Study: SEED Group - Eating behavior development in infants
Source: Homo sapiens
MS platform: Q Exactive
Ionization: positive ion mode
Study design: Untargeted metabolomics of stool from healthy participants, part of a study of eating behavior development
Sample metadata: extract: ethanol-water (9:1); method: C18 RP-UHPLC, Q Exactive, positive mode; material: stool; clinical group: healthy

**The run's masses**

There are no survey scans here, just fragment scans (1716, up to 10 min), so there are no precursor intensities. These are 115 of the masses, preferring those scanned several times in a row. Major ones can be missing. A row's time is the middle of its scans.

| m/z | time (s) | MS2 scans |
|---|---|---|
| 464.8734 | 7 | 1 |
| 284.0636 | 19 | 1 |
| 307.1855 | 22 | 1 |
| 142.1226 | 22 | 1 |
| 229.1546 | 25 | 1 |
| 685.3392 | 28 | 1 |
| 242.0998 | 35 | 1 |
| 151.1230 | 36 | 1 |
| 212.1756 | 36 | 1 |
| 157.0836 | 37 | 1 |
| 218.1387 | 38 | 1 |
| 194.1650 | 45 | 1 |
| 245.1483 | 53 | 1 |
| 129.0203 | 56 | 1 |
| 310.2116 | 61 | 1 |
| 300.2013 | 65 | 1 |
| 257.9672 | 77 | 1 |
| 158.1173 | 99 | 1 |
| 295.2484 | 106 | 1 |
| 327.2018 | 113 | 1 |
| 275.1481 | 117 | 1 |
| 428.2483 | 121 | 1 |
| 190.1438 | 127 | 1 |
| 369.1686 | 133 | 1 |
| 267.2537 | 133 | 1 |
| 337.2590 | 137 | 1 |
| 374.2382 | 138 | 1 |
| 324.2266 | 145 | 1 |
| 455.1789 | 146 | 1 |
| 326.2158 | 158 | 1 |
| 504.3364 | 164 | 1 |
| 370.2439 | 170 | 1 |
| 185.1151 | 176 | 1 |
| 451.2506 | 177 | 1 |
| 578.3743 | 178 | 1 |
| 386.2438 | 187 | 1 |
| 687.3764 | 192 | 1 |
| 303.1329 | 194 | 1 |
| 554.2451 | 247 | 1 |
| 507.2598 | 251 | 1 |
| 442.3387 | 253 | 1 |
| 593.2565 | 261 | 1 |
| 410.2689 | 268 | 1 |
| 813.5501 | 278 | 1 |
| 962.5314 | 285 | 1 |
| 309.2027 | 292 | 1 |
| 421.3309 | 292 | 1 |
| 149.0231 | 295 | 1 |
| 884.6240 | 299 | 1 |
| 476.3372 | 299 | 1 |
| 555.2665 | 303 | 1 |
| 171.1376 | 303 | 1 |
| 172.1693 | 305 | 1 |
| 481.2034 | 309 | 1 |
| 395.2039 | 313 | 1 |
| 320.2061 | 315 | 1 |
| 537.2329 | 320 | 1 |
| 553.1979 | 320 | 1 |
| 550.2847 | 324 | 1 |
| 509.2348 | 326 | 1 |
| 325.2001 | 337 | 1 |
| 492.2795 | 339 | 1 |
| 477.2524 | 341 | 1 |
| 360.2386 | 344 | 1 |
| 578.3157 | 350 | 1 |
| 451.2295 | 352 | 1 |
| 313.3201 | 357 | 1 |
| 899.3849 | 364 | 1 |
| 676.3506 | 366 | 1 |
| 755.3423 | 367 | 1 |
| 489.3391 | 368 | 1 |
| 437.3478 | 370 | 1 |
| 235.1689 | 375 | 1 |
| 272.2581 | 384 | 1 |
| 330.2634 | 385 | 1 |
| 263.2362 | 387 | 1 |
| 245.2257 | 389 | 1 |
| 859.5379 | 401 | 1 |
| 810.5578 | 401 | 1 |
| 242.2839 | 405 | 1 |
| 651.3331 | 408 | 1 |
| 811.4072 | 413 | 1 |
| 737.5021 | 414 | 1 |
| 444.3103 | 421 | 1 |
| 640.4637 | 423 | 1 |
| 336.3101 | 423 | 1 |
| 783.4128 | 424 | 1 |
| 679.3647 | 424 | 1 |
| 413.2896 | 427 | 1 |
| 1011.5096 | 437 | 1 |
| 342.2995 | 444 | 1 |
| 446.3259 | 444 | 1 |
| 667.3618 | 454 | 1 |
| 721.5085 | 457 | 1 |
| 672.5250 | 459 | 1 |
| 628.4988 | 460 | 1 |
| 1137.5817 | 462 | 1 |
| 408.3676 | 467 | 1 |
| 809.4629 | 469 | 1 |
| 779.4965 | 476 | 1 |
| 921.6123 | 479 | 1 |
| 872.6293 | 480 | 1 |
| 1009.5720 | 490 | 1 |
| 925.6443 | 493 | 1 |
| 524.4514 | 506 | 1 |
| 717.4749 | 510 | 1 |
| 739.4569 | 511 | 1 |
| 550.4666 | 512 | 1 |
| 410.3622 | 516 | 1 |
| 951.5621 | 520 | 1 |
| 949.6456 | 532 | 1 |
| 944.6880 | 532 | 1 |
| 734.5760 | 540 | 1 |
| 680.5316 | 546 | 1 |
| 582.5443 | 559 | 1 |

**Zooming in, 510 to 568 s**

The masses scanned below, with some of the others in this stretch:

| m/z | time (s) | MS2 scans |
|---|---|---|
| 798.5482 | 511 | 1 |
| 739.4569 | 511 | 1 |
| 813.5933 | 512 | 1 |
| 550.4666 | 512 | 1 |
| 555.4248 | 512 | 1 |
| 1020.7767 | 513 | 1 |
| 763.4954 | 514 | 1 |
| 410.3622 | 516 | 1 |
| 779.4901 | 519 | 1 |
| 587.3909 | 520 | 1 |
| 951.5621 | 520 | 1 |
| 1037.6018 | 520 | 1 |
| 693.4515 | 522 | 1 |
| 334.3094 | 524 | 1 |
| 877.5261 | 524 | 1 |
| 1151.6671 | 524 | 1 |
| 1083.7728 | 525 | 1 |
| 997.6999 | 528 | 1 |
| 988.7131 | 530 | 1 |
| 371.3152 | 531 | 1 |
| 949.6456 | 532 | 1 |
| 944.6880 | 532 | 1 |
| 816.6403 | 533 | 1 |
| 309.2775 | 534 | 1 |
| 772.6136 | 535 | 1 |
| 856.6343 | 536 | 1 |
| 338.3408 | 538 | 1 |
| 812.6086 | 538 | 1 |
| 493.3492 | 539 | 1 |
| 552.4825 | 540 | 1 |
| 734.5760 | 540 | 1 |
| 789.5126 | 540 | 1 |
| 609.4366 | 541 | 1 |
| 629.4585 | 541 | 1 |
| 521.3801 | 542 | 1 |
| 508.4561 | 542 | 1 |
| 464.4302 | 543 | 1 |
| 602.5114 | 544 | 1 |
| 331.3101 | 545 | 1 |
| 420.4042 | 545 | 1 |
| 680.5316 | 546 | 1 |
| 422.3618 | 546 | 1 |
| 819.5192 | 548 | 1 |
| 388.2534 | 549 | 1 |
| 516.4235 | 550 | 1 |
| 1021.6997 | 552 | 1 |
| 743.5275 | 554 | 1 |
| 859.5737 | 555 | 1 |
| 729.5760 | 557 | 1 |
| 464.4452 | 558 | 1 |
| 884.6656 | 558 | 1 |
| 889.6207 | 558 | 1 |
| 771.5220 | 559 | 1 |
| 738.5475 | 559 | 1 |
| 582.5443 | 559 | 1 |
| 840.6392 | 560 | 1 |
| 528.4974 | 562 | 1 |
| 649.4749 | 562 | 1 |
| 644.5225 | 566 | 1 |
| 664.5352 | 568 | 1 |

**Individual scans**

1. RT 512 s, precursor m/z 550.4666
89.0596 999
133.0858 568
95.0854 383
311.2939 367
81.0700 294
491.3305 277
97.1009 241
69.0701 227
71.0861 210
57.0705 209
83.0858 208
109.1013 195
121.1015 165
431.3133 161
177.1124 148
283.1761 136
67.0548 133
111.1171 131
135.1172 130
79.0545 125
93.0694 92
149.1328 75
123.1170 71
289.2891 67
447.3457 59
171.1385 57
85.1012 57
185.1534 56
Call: [M+NH4]+ of C30H60O7; a weak lead is CCCCCCCCC=CCCCCCCCCOCCOCCOCCOCCOCCOCCO or something close to it. Confidence 0.59. Class: Organooxygen compounds.
Fragment ions:
- 57.0705 C4H9+
- 67.0548 C5H7+
- 69.0701 C5H9+
- 71.0861 C5H11+
- 79.0545 C6H7+
- 81.0700 C6H9+
- 83.0858 C6H11+
- 85.1012 C6H13+
- 93.0694 C7H9+
- 95.0854 C7H11+
- 97.1009 C7H13+
- 109.1013 C8H13+
- 111.1171 C8H15+
- 123.1170 C9H15+
- 135.1172 C10H15+
- 149.1328 C11H17+
- 171.1385 C10H19O2+
- 185.1534 C11H21O2+
- 283.1761 C12H27O7+
- 289.2891 C21H37+

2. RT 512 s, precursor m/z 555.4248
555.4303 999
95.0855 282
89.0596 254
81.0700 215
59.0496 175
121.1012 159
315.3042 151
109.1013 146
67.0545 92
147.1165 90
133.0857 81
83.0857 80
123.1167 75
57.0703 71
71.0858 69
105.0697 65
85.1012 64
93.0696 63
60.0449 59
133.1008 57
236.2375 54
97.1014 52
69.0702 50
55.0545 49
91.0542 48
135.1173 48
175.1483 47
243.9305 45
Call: Fragments with one fitting formula: 147.1165 C11H15+, 135.1173 C10H15+, 123.1167 C9H15+, 109.1013 C8H13+, 105.0697 C8H9+, 97.1014 C7H13+, 95.0855 C7H11+, 93.0696 C7H9+, 91.0542 C7H7+, 89.0596 C4H9O2+, 85.1012 C6H13+, 83.0857 C6H11+, 81.0700 C6H9+, 71.0858 C5H11+, 69.0702 C5H9+, 67.0545 C5H7+, 60.0449 C2H6NO+, 59.0496 C3H7O+, 57.0703 C4H9+, 55.0545 C4H7+. Possible markers: 91.0542 (benzyl or tropylium), 89.0596 (polyethylene glycol unit). No formula scored well. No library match.

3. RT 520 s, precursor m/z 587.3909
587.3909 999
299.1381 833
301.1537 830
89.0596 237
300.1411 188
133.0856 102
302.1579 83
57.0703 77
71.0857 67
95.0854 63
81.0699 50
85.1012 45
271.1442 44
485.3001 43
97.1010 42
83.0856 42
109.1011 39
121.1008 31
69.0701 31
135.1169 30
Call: Tentative composition C33H56NaO7+. The call may need more than this one scan.

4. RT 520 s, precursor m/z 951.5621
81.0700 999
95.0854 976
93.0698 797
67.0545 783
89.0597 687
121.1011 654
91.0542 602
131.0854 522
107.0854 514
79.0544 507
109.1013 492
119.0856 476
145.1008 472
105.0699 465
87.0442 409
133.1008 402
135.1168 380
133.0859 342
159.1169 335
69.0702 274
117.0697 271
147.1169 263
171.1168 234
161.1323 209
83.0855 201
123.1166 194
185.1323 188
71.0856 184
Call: Fragments with one fitting formula: 171.1168 C13H15+, 161.1323 C12H17+, 159.1169 C12H15+, 147.1169 C11H15+, 145.1008 C11H13+, 135.1168 C10H15+, 131.0854 C10H11+, 123.1166 C9H15+, 119.0856 C9H11+, 117.0697 C9H9+, 109.1013 C8H13+, 107.0854 C8H11+, 105.0699 C8H9+, 95.0854 C7H11+, 93.0698 C7H9+, 91.0542 C7H7+, 89.0597 C4H9O2+, 87.0442 C4H7O2+, 83.0855 C6H11+, 81.0700 C6H9+, 79.0544 C6H7+, 71.0856 C5H11+, 69.0702 C5H9+, 67.0545 C5H7+. Possible markers: 91.0542 (benzyl or tropylium), 89.0597 (polyethylene glycol unit). No formula scored well. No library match.

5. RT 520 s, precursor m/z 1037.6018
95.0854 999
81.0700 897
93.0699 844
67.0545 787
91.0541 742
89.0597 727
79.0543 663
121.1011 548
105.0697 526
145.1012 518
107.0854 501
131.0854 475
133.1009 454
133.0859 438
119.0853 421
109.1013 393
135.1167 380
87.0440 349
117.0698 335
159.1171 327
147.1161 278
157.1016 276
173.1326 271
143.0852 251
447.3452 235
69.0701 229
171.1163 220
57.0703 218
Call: Fragments with one fitting formula: 173.1326 C13H17+, 171.1163 C13H15+, 159.1171 C12H15+, 157.1016 C12H13+, 147.1161 C11H15+, 145.1012 C11H13+, 143.0852 C11H11+, 135.1167 C10H15+, 131.0854 C10H11+, 119.0853 C9H11+, 117.0698 C9H9+, 109.1013 C8H13+, 107.0854 C8H11+, 105.0697 C8H9+, 95.0854 C7H11+, 93.0699 C7H9+, 91.0541 C7H7+, 89.0597 C4H9O2+, 87.0440 C4H7O2+, 81.0700 C6H9+, 79.0543 C6H7+, 69.0701 C5H9+, 67.0545 C5H7+, 57.0703 C4H9+. Possible markers: 91.0541 (benzyl or tropylium), 89.0597 (polyethylene glycol unit). No formula scored well. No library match.

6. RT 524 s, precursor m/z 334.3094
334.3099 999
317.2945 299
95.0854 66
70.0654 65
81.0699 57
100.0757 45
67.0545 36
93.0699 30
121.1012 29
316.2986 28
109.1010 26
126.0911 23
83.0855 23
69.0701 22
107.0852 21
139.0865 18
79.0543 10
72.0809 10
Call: Composition C22H40NO+; not identified further.

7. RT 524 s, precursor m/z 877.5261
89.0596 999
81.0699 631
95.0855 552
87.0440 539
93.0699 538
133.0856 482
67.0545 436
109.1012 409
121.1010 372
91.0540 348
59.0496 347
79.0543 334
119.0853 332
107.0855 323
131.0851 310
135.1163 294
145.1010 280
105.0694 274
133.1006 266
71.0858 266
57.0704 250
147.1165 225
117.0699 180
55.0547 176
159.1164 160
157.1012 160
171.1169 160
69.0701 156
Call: Level 4: C48H76O14 | [M+H]+.
Fragment ions:
- 55.0547 C4H7+
- 57.0704 C4H9+
- 59.0496 C3H7O+
- 67.0545 C5H7+
- 69.0701 C5H9+
- 71.0858 C5H11+
- 79.0543 C6H7+
- 81.0699 C6H9+
- 87.0440 C4H7O2+
- 91.0540 C7H7+
- 93.0699 C7H9+
- 95.0855 C7H11+
- 105.0694 C8H9+
- 107.0855 C8H11+
- 109.1012 C8H13+
- 117.0699 C9H9+
- 119.0853 C9H11+
- 131.0851 C10H11+
- 135.1163 C10H15+
- 145.1010 C11H13+
- 147.1165 C11H15+
- 157.1012 C12H13+
- 159.1164 C12H15+
- 171.1169 C13H15+

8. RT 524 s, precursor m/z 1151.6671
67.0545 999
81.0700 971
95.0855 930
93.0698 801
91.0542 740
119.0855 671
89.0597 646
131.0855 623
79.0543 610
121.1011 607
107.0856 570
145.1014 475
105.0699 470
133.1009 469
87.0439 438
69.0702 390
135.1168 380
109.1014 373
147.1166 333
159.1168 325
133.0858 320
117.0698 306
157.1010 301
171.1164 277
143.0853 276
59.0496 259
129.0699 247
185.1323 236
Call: Fragments with one fitting formula: 171.1164 C13H15+, 159.1168 C12H15+, 157.1010 C12H13+, 147.1166 C11H15+, 145.1014 C11H13+, 143.0853 C11H11+, 135.1168 C10H15+, 131.0855 C10H11+, 129.0699 C10H9+, 119.0855 C9H11+, 117.0698 C9H9+, 109.1014 C8H13+, 107.0856 C8H11+, 105.0699 C8H9+, 95.0855 C7H11+, 93.0698 C7H9+, 91.0542 C7H7+, 89.0597 C4H9O2+, 87.0439 C4H7O2+, 81.0700 C6H9+, 79.0543 C6H7+, 69.0702 C5H9+, 67.0545 C5H7+, 59.0496 C3H7O+. Possible markers: 91.0542 (benzyl or tropylium), 89.0597 (polyethylene glycol unit). No formula scored well. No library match.

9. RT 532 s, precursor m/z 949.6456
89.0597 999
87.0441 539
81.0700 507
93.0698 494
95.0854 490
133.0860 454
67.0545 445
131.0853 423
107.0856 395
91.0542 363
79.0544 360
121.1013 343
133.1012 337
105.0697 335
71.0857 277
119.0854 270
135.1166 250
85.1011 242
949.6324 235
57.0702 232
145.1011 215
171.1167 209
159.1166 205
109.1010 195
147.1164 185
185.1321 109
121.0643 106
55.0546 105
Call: Likely formula C48H94O16 ([M+Na]+, ion C48H94NaO16+). Another ion of the same compound would help confirm this. Confidence 0.81.
Fragment ions:
- 55.0546 C4H7+
- 57.0702 C4H9+
- 67.0545 C5H7+
- 71.0857 C5H11+
- 79.0544 C6H7+
- 81.0700 C6H9+
- 85.1011 C6H13+
- 87.0441 C4H7O2+
- 89.0597 C4H9O2+
- 91.0542 C7H7+
- 93.0698 C7H9+
- 95.0854 C7H11+
- 105.0697 C8H9+
- 107.0856 C8H11+
- 109.1010 C8H13+
- 119.0854 C9H11+
- 121.0643 C8H9O+
- 131.0853 C10H11+
- 135.1166 C10H15+
- 145.1011 C11H13+
- 147.1164 C11H15+
- 159.1166 C12H15+
- 171.1167 C13H15+
- 185.1321 C14H17+
- 949.6324 C48H94NaO16+ (precursor)

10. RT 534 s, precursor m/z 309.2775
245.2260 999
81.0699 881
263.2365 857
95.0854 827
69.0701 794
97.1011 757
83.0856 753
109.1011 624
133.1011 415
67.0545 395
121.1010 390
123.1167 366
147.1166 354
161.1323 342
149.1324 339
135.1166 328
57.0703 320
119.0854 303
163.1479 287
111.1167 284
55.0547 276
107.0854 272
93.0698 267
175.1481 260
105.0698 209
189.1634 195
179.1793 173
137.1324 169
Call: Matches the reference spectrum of FA 18:2 ethyl ester: C20H36O2, ion [M+H]+. The chain is known only by its carbons and double bonds.
Fragment ions:
- 81.0699 C6H9+
- 83.0856 C6H11+
- 93.0698 C7H9+
- 95.0854 C7H11+
- 97.1011 C7H13+
- 105.0698 C8H9+
- 107.0854 C8H11+
- 109.1011 C8H13+
- 111.1167 C8H15+
- 119.0854 C9H11+
- 123.1167 C9H15+
- 135.1166 C10H15+
- 137.1324 C10H17+
- 147.1166 C11H15+
- 149.1324 C11H17+
- 161.1323 C12H17+
- 163.1479 C12H19+
- 179.1793 C13H23+
- 245.2260 C18H29+
- 263.2365 C18H31O+ (C2H6O lost)

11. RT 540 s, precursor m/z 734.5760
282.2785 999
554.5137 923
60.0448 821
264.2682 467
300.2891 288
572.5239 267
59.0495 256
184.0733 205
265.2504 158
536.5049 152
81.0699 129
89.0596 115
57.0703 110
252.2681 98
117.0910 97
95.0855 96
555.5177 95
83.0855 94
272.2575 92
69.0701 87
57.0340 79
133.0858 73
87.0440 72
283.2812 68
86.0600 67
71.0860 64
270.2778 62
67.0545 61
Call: Likely formula C40H79NO10 ([M+H]+, ion C40H80NO10+). Confidence 0.97.
Fragment ions:
- 57.0340 C3H5O+
- 57.0703 C4H9+
- 59.0495 C3H7O+
- 60.0448 C2H6NO+
- 67.0545 C5H7+
- 69.0701 C5H9+
- 71.0860 C5H11+
- 81.0699 C6H9+
- 83.0855 C6H11+
- 86.0600 C4H8NO+
- 87.0440 C4H7O2+
- 95.0855 C7H11+
- 117.0910 C6H13O2+
- 252.2681 C17H34N+
- 264.2682 C18H34N+
- 270.2778 C17H36NO+
- 272.2575 C16H34NO2+
- 282.2785 C18H36NO+
- 300.2891 C18H38NO2+
- 536.5049 C34H66NO3+
- 554.5137 C34H68NO4+
- 572.5239 C34H70NO5+

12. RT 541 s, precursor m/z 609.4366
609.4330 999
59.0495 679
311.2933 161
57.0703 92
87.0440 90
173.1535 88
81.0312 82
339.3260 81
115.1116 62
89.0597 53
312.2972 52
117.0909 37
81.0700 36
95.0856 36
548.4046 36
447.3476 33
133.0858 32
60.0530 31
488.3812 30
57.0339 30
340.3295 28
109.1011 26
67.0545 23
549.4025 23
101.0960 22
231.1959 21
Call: Fragments with one fitting formula: 117.0909 C6H13O2+, 115.1116 C7H15O+, 95.0856 C7H11+, 89.0597 C4H9O2+, 87.0440 C4H7O2+, 81.0700 C6H9+, 59.0495 C3H7O+, 57.0703 C4H9+. Candidate ion formulas, none certain: C35H61O8+ 0.48. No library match.

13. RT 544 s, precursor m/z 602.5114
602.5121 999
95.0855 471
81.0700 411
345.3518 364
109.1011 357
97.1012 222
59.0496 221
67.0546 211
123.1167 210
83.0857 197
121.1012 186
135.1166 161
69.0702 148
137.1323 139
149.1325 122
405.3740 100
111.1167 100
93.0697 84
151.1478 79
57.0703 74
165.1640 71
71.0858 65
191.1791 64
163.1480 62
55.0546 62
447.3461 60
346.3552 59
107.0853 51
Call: Composition C38H68NO4+; not identified further. Confidence 0.95.
Fragment ions:
- 55.0546 C4H7+
- 57.0703 C4H9+
- 59.0496 C3H7O+
- 67.0546 C5H7+
- 69.0702 C5H9+
- 71.0858 C5H11+
- 81.0700 C6H9+
- 83.0857 C6H11+
- 93.0697 C7H9+
- 95.0855 C7H11+
- 97.1012 C7H13+
- 107.0853 C8H11+
- 109.1011 C8H13+
- 111.1167 C8H15+
- 123.1167 C9H15+
- 135.1166 C10H15+
- 137.1323 C10H17+
- 149.1325 C11H17+
- 151.1478 C11H19+
- 163.1480 C12H19+
- 165.1640 C12H21+
- 191.1791 C14H23+
- 345.3518 C25H45+
- 405.3740 C27H49O2+
- 447.3461 C28H47O4+
- 602.5121 C38H68NO4+ (precursor)

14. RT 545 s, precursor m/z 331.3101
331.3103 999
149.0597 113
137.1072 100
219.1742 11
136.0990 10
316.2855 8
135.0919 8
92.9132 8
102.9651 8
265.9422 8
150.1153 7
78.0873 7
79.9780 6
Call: Fragments with one fitting formula: 137.1072 C8H13N2+, 135.0919 C8H11N2+. No formula scored well. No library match.

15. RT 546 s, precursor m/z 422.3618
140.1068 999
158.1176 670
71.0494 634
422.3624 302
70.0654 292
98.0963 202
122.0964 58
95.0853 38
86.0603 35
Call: Tentative composition C26H48NO3+. Confidence 0.84.
Fragment ions:
- 70.0654 C4H8N+
- 71.0494 C4H7O+
- 98.0963 C6H12N+
- 122.0964 C8H12N+
- 140.1068 C8H14NO+
- 158.1176 C8H16NO2+
- 422.3624 C26H48NO3+ (precursor)

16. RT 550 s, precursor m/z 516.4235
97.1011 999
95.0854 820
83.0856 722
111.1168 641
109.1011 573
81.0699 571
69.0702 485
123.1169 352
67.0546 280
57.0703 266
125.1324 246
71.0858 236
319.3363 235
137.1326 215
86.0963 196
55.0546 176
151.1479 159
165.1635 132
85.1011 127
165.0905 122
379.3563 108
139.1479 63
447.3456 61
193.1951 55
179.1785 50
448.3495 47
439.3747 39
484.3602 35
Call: Likely formula C29H54O6 ([M+NH4]+, ion C29H58NO6+). Confidence 0.98.
Fragment ions:
- 55.0546 C4H7+
- 57.0703 C4H9+
- 67.0546 C5H7+
- 69.0702 C5H9+
- 71.0858 C5H11+
- 81.0699 C6H9+
- 83.0856 C6H11+
- 85.1011 C6H13+
- 95.0854 C7H11+
- 97.1011 C7H13+
- 109.1011 C8H13+
- 111.1168 C8H15+
- 123.1169 C9H15+
- 125.1324 C9H17+
- 137.1326 C10H17+
- 139.1479 C10H19+
- 151.1479 C11H19+
- 165.0905 C10H13O2+
- 165.1635 C12H21+
- 179.1785 C13H23+
- 193.1951 C14H25+
- 319.3363 C23H43+
- 379.3563 C25H47O2+

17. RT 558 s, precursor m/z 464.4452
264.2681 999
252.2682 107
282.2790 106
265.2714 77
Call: ceramide; Cer 18:1;O2/12:0; C30H59NO3; [M+H-H2O]+. Double-bond positions are not determined.
Fragment ions:
- 252.2682 C17H34N+
- 264.2681 C18H34N+
- 282.2790 C18H36NO+

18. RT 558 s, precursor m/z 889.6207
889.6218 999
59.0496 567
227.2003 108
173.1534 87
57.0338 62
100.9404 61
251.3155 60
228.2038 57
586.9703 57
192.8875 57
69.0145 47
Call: [M+Na]+ of C46H90O14; a weak lead is CCCCCCCCCCCC(=O)OCCOCCOCCOCCOCCOCCOCCOCCOCCOCCOCCOC(=O)CCCCCCCCCCC or something close to it. A better scan would help confirm this. Confidence 0.51.
Fragment ions:
- 57.0338 C3H5O+
- 59.0496 C3H7O+
- 173.1534 C10H21O2+
- 227.2003 C14H27O2+
- 889.6218 C46H90NaO14+ (precursor)

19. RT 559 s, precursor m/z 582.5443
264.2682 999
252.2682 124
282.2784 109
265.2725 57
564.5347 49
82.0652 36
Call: Lipid Cer 36:1;O3 (C36H71NO4, [M+H]+); chains and positions are not fixed. Confidence 0.94.
Fragment ions:
- 252.2682 C17H34N+
- 264.2682 C18H34N+
- 282.2784 C18H36NO+
- 564.5347 C36H70NO3+ (H2O lost)

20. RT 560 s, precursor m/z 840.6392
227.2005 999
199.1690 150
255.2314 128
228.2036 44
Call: [M+NH4]+ of C44H86O13; a weak lead is CCCCCCCCCCCC(=O)OCCOCCOCCOCCOCCOCCOCCOCCOCCOCCOC(=O)CCCCCCCCCCC or something close to it. Confidence 0.52.
Fragment ions:
- 199.1690 C12H23O2+
- 227.2005 C14H27O2+
- 255.2314 C16H31O2+
Ranked candidates for C44H86O13 [M+NH4]+:
- CCCCCCCCCCCC(=O)OCCOCCOCCOCCOCCOCCOCCOCCOCCOCCOC(=O)CCCCCCCCCCC 39%
- CCCCCCCCCCCCCC(=O)OCCOCCOCCOCCOCCOCCOCCOCCOCCOCCOC(=O)CCCCCCCCC (in silico) 7%
- something else 54%

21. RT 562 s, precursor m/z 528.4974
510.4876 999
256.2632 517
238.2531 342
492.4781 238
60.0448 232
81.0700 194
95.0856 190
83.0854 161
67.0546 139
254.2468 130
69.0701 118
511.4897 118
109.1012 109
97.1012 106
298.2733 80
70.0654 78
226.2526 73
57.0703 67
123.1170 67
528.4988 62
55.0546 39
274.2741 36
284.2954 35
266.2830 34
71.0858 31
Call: Likely formula C32H65NO4 ([M+H]+, ion C32H66NO4+). Confidence 0.99.
Fragment ions:
- 57.0703 C4H9+
- 60.0448 C2H6NO+
- 67.0546 C5H7+
- 69.0701 C5H9+
- 70.0654 C4H8N+
- 81.0700 C6H9+
- 83.0854 C6H11+
- 95.0856 C7H11+
- 97.1012 C7H13+
- 109.1012 C8H13+
- 123.1170 C9H15+
- 226.2526 C15H32N+
- 238.2531 C16H32N+
- 254.2468 C16H32NO+
- 256.2632 C16H34NO+
- 298.2733 C18H36NO2+
- 492.4781 C32H62NO2+ (2 H2O lost)
- 510.4876 C32H64NO3+ (H2O lost)
- 528.4988 C32H66NO4+ (precursor)

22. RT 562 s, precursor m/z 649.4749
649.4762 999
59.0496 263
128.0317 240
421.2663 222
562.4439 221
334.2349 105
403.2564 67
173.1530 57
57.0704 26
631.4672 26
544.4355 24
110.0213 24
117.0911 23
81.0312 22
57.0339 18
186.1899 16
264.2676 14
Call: Likely formula C35H66N2O7 ([M+Na]+, ion C35H66N2NaO7+). Confidence 0.94. Class: Carboxylic acids and derivatives.
Fragment ions:
- 57.0339 C3H5O+
- 57.0704 C4H9+
- 59.0496 C3H7O+
- 81.0312 C3H6NaO+
- 110.0213 C3H5NNaO2+
- 117.0911 C6H13O2+
- 128.0317 C3H7NNaO3+
- 173.1530 C10H21O2+
- 264.2676 C18H34N+
- 334.2349 C18H33NNaO3+
- 403.2564 C21H36N2NaO4+
- 421.2663 C21H38N2NaO5+
- 631.4672 C35H64N2NaO6+ (H2O lost)
- 649.4762 C35H66N2NaO7+ (precursor)
Ranked candidates for C35H66N2O7 [M+Na]+:
- CC(C)CCCCCCCCCCC(=O)OC(CCCCCCCCCCC(C)C)CC(=O)NCC(=O)NC(CO)C(=O)O (in silico) 10%
- NAGlySer 14:0/16:0, CCCCCCCCCCCCCC(=O)OC(CCCCCCCC)CCCCCCC(=O)NCC(=O)NC(CO)C(=O)O 7%
- CCCCCCCCCCCCCC(=O)OC(CCCCCCCCCCCCC)CC(=O)NCC(=O)NC(CO)C(=O)O (in silico) 5%
- something else 78%

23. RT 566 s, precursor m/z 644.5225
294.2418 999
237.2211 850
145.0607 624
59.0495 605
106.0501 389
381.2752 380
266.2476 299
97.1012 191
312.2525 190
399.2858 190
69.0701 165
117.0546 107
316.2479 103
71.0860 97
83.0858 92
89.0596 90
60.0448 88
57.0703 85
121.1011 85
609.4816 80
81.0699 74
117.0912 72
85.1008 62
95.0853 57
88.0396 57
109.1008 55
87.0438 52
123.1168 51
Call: [M+NH4]+ of C35H66N2O7; a weak lead is CCCCCCCCCCC(=O)OC(CCCCCCCCCC)CCCCCCCC(=O)NCC(=O)NC(CO)C(=O)O or something close to it. Confidence 0.52.
Fragment ions:
- 57.0703 C4H9+
- 59.0495 C3H7O+
- 60.0448 C2H6NO+
- 69.0701 C5H9+
- 71.0860 C5H11+
- 81.0699 C6H9+
- 83.0858 C6H11+
- 85.1008 C6H13+
- 87.0438 C4H7O2+
- 88.0396 C3H6NO2+
- 95.0853 C7H11+
- 97.1012 C7H13+
- 106.0501 C3H8NO3+
- 109.1008 C8H13+
- 117.0546 C5H9O3+
- 117.0912 C6H13O2+
- 123.1168 C9H15+
- 145.0607 C5H9N2O3+
- 237.2211 C16H29O+
- 266.2476 C17H32NO+
- 294.2418 C18H32NO2+
- 312.2525 C18H34NO3+
- 316.2479 C17H34NO4+
- 399.2858 C21H39N2O5+
- 609.4816 C35H65N2O6+ (H2O + NH3 lost)

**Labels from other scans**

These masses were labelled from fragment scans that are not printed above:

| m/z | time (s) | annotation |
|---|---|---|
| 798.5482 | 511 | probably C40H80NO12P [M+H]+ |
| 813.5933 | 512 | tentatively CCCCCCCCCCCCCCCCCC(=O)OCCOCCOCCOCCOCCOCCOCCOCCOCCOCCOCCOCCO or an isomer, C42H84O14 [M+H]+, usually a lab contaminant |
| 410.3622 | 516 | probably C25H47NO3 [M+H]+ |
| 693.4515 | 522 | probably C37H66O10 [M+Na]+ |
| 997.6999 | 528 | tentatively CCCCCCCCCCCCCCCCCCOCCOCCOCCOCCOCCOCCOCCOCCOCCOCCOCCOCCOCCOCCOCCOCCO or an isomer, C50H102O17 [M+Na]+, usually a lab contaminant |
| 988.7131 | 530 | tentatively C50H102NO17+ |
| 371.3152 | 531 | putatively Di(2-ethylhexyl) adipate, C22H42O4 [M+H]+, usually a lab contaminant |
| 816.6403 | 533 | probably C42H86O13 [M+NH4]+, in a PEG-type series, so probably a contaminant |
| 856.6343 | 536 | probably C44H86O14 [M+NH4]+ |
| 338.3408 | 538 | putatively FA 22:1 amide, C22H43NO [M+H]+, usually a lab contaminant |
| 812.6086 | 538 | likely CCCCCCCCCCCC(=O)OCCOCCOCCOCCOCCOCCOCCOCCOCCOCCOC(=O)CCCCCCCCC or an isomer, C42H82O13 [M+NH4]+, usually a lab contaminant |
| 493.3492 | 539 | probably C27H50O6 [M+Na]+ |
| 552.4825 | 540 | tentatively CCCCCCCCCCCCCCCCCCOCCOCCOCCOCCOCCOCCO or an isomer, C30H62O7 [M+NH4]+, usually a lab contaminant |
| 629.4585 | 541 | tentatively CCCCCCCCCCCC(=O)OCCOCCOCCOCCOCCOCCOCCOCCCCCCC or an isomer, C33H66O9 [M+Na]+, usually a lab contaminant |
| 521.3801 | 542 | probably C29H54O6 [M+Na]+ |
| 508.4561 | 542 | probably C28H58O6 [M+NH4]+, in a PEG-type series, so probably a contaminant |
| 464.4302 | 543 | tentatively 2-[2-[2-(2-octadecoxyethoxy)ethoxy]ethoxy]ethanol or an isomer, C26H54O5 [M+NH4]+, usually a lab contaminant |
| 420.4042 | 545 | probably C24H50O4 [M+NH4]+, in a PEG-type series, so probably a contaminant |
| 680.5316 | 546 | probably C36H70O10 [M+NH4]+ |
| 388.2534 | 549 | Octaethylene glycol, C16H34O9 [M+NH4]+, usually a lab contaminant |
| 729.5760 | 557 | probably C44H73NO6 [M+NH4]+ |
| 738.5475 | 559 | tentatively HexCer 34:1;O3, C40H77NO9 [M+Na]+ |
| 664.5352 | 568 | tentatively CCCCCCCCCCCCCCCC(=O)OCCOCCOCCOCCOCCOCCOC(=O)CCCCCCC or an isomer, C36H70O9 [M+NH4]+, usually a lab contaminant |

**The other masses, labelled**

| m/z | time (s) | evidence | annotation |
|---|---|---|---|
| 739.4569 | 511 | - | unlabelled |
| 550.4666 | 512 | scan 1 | tentatively CCCCCCCCC=CCCCCCCCCOCCOCCOCCOCCOCCOCCO or an isomer, C30H60O7 [M+NH4]+, usually a lab contaminant |
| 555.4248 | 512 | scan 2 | unlabelled |
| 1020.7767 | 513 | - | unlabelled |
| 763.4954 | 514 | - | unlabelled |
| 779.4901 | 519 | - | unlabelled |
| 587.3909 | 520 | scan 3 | tentatively C33H56NaO7+ |
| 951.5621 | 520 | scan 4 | unlabelled |
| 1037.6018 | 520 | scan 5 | unlabelled |
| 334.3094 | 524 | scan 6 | probably C22H40NO+ |
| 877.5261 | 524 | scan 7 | probably C48H76O14 [M+H]+ |
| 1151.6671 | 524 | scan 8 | unlabelled |
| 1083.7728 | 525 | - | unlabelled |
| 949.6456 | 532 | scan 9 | probably C48H94O16 [M+Na]+ |
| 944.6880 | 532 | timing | probably [M+NH4]+ of the molecule that gives 949.6456 (C48H94O16) |
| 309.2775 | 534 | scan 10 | putatively FA 18:2 ethyl ester, C20H36O2 [M+H]+ |
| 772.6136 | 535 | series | probably a PEG-type polymer or detergent, one of a series with steps of C2H4O |
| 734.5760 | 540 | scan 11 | probably C40H79NO10 [M+H]+ |
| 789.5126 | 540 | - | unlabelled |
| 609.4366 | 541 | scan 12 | unlabelled |
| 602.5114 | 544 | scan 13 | C38H68NO4+ |
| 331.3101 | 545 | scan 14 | unlabelled |
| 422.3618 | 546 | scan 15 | tentatively C26H48NO3+ |
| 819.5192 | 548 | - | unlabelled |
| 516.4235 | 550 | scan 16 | probably C29H54O6 [M+NH4]+ |
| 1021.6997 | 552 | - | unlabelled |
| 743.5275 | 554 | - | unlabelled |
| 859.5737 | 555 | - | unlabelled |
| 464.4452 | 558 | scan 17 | Cer 18:1;O2/12:0, C30H59NO3 [M+H-H2O]+ |
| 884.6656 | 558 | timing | probably [M+NH4]+ of the molecule that gives 889.6207 (C46H90O14), usually a lab contaminant |
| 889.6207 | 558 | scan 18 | tentatively CCCCCCCCCCCC(=O)OCCOCCOCCOCCOCCOCCOCCOCCOCCOCCOCCOC(=O)CCCCCCCCCCC or an isomer, C46H90O14 [M+Na]+, usually a lab contaminant |
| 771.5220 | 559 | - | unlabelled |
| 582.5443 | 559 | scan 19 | Cer 36:1;O3, C36H71NO4 [M+H]+ |
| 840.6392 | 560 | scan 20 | tentatively CCCCCCCCCCCC(=O)OCCOCCOCCOCCOCCOCCOCCOCCOCCOCCOC(=O)CCCCCCCCCCC or an isomer, C44H86O13 [M+NH4]+, usually a lab contaminant |
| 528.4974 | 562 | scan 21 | probably C32H65NO4 [M+H]+ |
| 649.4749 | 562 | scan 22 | probably C35H66N2O7 [M+Na]+ |
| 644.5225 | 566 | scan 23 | tentatively CCCCCCCCCCC(=O)OC(CCCCCCCCCC)CCCCCCCC(=O)NCC(=O)NC(CO)C(=O)O or an isomer, C35H66N2O7 [M+NH4]+ |

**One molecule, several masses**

- At 532 s, 2 masses probably come from one molecule, C48H94O16: 949.6456 [M+Na]+ and 944.6880 [M+NH4]+.
- At 558 s, 2 masses probably come from one molecule, tentatively CCCCCCCCCCCC(=O)OCCOCCOCCOCCOCCOCCOCCOCCOCCOCCOCCOC(=O)CCCCCCCCCCC or an isomer (C46H90O14), usually a lab contaminant: 889.6207 [M+Na]+ and 884.6656 [M+NH4]+.